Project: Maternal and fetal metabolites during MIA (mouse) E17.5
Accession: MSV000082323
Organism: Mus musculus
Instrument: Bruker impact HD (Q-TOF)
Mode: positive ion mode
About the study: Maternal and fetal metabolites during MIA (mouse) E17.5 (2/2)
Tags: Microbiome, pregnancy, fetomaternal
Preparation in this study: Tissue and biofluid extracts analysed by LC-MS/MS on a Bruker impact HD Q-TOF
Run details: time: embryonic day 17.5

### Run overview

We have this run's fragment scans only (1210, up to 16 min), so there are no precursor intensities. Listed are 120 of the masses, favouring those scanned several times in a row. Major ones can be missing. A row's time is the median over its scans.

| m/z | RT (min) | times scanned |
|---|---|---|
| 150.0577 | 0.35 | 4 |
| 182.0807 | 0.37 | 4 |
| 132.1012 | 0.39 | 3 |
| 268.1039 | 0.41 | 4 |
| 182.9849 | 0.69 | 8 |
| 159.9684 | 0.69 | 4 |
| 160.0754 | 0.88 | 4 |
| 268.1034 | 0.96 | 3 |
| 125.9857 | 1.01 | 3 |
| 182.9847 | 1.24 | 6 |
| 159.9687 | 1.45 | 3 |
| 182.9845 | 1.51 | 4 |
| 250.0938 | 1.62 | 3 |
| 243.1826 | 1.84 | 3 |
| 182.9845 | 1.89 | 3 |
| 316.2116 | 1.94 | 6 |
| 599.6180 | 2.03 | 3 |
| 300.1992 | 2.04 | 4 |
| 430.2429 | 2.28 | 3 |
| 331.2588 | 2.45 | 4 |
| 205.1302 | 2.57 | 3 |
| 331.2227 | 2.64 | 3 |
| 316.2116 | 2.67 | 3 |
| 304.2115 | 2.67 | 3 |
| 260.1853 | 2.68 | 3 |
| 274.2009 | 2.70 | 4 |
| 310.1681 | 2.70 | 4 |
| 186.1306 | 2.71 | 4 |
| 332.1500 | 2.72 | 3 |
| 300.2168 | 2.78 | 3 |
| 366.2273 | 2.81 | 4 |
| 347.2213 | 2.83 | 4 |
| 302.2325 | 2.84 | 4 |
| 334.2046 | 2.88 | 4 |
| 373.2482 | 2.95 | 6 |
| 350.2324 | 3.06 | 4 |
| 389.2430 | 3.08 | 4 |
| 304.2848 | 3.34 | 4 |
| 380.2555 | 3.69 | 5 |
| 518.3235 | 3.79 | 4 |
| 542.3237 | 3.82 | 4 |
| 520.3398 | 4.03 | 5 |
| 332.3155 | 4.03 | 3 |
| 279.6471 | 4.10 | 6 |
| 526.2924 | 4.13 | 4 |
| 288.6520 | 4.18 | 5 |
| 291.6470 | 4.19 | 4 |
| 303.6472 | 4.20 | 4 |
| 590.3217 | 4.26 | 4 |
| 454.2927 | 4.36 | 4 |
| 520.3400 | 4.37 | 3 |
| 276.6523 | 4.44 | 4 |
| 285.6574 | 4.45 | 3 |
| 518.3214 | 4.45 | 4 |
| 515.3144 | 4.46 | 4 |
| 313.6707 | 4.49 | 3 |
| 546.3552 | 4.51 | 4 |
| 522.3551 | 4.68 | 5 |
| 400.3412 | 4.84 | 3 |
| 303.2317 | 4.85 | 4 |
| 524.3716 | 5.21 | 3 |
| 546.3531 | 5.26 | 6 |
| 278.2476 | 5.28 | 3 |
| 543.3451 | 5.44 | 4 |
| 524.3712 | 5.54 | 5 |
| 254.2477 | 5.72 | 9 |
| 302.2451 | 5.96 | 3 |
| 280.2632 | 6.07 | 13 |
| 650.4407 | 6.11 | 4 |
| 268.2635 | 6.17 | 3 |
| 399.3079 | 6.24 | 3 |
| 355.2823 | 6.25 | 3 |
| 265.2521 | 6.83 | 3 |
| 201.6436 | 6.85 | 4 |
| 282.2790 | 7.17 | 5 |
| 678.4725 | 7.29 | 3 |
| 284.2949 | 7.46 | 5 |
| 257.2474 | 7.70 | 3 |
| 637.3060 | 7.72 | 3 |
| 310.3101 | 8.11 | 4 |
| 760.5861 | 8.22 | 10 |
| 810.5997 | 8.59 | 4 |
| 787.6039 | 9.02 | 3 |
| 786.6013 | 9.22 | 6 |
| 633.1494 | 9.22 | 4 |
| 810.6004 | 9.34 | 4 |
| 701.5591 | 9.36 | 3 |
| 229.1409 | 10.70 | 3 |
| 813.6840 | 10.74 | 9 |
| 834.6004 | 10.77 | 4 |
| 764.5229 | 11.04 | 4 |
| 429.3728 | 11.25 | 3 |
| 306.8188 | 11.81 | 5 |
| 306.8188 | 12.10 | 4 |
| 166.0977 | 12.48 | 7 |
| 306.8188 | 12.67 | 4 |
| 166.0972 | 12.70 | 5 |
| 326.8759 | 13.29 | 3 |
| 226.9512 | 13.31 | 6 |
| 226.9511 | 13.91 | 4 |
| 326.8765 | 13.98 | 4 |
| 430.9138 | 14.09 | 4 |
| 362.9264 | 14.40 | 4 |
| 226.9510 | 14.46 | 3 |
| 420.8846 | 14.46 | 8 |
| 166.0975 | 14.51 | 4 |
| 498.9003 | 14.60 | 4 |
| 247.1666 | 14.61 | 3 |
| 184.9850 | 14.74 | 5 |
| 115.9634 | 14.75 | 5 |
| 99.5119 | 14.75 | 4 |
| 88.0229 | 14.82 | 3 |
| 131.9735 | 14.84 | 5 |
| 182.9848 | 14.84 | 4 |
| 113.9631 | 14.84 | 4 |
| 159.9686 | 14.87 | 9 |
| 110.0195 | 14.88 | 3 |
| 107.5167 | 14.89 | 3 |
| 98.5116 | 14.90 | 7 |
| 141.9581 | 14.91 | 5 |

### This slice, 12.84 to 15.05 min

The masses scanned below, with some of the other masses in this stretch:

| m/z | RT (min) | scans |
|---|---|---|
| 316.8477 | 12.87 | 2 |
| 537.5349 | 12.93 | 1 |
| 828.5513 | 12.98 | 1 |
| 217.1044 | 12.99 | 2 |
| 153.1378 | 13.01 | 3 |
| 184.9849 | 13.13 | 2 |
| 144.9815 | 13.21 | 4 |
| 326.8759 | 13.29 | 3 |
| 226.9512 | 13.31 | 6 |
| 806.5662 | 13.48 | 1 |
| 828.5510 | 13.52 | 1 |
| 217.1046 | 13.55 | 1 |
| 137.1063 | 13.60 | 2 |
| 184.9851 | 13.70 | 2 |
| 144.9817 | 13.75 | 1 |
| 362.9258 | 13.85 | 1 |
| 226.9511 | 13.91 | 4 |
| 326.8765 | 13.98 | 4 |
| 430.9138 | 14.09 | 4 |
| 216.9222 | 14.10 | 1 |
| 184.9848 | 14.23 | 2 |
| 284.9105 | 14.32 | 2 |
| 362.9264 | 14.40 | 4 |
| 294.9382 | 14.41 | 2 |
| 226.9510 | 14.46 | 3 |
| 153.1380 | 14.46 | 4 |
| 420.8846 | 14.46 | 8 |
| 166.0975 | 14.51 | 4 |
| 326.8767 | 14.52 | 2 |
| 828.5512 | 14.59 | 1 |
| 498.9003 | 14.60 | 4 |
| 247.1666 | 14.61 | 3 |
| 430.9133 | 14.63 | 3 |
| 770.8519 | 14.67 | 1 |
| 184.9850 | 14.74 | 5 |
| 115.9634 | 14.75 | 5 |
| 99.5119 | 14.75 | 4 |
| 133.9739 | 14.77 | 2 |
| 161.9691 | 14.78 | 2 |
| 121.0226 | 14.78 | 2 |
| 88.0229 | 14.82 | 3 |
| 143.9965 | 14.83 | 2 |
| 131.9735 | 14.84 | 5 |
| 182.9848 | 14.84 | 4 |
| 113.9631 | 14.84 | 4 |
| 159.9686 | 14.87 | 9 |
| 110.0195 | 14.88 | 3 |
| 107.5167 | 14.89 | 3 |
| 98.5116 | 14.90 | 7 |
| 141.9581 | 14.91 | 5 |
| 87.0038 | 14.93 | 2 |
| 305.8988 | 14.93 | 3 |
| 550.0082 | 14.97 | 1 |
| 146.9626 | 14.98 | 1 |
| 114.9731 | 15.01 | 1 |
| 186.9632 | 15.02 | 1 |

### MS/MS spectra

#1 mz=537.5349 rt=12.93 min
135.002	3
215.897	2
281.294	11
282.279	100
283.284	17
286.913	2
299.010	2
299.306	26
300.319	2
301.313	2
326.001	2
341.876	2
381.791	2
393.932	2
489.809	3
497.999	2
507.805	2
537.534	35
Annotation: Tentatively N-[2-(hexadecanoylamino)ethyl]hexadecanamide, CCCCCCCCCCCCCCCC(=O)NCCNC(=O)CCCCCCCCCCCCCCC or a related isomer (C34H68N2O2, [M+H]+). Likely class: Fatty Acyls. A better scan would help confirm this.
Peak formulas, by exact mass:
281.294 C18H37N2+
282.279 C18H36NO+
299.306 C18H39N2O+
537.534 C34H69N2O2+ (precursor)

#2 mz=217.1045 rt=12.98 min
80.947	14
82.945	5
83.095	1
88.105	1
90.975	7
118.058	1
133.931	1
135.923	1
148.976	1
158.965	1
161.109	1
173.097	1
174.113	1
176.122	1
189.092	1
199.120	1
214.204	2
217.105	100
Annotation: Reads as inorganic or metal-containing ion.

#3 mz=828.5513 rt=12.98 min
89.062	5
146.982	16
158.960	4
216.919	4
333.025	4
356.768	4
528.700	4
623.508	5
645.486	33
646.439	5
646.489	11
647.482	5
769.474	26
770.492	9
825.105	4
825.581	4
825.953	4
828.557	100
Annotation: Likely the lipid PC O-38:7;O (C46H80NO8P, [M+Na]+).
Peak formulas, by exact mass:
146.982 C2H5NaO4P+
769.474 C43H71NaO8P+ (loss of C3H9N)
828.557 C46H80NNaO8P+ (precursor)

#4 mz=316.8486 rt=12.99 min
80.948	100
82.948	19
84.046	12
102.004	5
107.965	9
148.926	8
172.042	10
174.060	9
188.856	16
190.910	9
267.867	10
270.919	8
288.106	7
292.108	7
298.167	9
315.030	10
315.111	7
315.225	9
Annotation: Reads as inorganic or metal-containing ion. A better scan would help confirm this.

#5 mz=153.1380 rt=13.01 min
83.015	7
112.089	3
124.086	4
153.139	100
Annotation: Ion formula probably C9H17N2+. A better scan would help confirm this.

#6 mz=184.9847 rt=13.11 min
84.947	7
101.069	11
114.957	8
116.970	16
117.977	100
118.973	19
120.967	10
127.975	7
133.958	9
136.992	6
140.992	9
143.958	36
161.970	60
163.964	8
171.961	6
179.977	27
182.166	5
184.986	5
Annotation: Reads as inorganic or metal-containing ion.

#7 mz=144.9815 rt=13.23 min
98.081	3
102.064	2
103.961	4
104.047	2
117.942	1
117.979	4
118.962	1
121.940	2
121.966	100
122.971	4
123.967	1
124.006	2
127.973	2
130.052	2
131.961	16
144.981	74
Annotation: Reads as inorganic or metal-containing ion.

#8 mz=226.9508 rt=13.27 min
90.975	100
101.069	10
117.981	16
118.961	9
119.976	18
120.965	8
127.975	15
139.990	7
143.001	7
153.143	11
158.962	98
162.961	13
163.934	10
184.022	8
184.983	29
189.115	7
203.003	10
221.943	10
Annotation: Reads as salt cluster ion. A better scan would help confirm this.

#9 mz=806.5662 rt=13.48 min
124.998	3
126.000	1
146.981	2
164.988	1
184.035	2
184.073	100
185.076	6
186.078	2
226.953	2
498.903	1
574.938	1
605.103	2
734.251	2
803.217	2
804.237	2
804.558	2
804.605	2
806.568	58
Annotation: A weak lead: PC 38:6, C46H80NO8P, [M+H]+. A better scan would help confirm this.
Peak formulas, by exact mass:
184.073 C5H15NO4P+
806.568 C46H81NO8P+ (precursor)

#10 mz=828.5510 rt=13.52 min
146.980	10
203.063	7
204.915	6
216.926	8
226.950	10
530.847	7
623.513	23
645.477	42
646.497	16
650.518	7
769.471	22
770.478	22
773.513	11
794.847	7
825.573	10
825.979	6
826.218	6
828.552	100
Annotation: Likely the lipid PC 38:6 (C46H80NO8P, [M+Na]+).

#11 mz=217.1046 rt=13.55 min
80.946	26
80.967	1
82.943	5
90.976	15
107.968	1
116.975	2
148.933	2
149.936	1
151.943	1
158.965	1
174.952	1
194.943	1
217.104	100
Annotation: Reads as inorganic or metal-containing ion.

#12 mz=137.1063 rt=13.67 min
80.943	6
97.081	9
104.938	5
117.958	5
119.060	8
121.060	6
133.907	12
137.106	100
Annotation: Ion formula probably C8H13N2+. A better scan would help confirm this.

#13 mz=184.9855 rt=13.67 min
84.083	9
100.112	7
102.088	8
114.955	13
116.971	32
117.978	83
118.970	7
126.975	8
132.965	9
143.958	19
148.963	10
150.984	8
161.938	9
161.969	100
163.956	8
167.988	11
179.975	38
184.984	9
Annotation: Reads as inorganic or metal-containing ion.

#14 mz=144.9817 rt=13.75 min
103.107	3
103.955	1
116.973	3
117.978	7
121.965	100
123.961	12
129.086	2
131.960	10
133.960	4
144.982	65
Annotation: Reads as inorganic or metal-containing ion.

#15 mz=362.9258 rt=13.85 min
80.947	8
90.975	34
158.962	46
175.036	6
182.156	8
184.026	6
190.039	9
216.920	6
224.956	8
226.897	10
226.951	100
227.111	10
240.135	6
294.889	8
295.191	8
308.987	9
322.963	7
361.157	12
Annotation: Reads as salt cluster ion.

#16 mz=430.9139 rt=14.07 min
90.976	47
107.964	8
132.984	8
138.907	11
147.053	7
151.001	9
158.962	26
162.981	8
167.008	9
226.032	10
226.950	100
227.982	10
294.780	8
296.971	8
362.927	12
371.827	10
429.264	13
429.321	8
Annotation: Reads as salt cluster ion. A better scan would help confirm this.

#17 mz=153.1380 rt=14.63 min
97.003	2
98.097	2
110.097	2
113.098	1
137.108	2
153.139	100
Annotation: Ion formula C9H17N2+; adduct and structure open.
Peak formulas, by exact mass:
98.097 C6H12N+ (loss of C3H5N)
110.097 C7H12N+ (loss of C2H5N)
137.108 C8H13N2+ (loss of CH4)
153.139 C9H17N2+ (precursor)

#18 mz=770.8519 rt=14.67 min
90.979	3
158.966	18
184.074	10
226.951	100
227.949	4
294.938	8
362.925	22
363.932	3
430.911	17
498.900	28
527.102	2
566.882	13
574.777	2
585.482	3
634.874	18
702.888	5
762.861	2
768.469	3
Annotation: Reads as salt cluster ion.

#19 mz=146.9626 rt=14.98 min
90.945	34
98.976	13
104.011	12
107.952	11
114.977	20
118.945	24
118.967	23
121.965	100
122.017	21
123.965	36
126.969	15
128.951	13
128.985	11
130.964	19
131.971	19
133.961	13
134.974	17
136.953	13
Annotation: Mass differences fit CO to 118.967.

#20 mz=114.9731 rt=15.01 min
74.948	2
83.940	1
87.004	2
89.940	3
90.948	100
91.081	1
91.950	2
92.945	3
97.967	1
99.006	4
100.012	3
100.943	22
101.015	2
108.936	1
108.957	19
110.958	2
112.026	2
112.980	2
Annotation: Reads as inorganic or metal-containing ion.

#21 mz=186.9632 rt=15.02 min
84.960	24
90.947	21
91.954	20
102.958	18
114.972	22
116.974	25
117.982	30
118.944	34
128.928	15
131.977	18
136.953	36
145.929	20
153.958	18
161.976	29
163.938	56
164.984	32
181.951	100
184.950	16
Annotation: Reads as inorganic or metal-containing ion. A better scan would help confirm this.

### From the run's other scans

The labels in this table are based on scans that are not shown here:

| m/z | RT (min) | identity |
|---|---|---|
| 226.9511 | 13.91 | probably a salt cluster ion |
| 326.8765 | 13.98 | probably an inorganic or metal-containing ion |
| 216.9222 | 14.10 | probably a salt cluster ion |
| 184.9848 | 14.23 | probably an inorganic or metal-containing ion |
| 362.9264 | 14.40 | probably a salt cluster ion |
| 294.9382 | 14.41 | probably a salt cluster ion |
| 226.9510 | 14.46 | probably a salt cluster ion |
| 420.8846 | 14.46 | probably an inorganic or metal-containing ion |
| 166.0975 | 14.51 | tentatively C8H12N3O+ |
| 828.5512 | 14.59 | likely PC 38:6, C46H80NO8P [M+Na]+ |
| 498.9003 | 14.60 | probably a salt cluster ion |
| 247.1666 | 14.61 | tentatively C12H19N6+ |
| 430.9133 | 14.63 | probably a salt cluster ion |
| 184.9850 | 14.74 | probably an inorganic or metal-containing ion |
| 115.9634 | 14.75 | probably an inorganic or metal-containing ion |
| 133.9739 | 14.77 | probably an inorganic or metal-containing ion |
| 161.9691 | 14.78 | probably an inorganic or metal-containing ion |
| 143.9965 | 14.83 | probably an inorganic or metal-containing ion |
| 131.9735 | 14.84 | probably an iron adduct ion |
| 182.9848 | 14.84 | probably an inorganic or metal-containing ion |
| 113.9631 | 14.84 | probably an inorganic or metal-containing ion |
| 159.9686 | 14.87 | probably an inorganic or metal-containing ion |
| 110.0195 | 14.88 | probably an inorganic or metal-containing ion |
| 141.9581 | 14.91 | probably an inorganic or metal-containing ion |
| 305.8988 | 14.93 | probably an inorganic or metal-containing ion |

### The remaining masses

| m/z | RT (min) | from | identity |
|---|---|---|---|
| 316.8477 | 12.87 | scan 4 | probably an inorganic or metal-containing ion |
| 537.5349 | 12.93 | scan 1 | tentatively N-[2-(hexadecanoylamino)ethyl]hexadecanamide or an isomer, C34H68N2O2 [M+H]+, usually a lab contaminant |
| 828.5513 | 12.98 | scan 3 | likely PC O-38:7;O, C46H80NO8P [M+Na]+ |
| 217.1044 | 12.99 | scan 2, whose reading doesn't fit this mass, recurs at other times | unknown (perhaps background, or a peak's tail) |
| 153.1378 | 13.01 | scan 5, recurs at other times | tentatively C9H17N2+ (perhaps background, or a peak's tail) |
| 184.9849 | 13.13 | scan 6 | probably an inorganic or metal-containing ion |
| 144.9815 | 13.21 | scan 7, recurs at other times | probably an inorganic or metal-containing ion (perhaps background, or a peak's tail) |
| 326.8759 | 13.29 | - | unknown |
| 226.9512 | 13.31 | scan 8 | probably a salt cluster ion |
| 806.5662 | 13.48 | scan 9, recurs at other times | tentatively PC 38:6, C46H80NO8P [M+H]+ (perhaps background, or a peak's tail) |
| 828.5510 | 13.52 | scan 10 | likely PC 38:6, C46H80NO8P [M+Na]+ |
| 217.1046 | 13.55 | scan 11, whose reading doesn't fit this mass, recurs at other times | unknown (perhaps background, or a peak's tail) |
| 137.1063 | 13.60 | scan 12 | tentatively C8H13N2+ |
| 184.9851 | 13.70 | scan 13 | probably an inorganic or metal-containing ion |
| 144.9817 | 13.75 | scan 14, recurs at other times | probably an inorganic or metal-containing ion (perhaps background, or a peak's tail) |
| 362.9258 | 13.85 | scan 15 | probably a salt cluster ion |
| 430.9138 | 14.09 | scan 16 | probably a salt cluster ion |
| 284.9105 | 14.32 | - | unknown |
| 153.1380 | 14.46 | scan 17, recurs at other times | C9H17N2+ (perhaps background, or a peak's tail) |
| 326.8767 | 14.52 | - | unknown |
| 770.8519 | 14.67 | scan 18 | probably a salt cluster ion |
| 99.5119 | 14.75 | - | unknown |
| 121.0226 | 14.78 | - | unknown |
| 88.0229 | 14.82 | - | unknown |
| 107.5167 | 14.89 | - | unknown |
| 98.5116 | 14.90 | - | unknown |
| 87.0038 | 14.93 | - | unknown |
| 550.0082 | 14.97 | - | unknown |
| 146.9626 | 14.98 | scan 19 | unknown |
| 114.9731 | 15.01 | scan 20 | probably an inorganic or metal-containing ion |
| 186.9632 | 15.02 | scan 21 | probably an inorganic or metal-containing ion |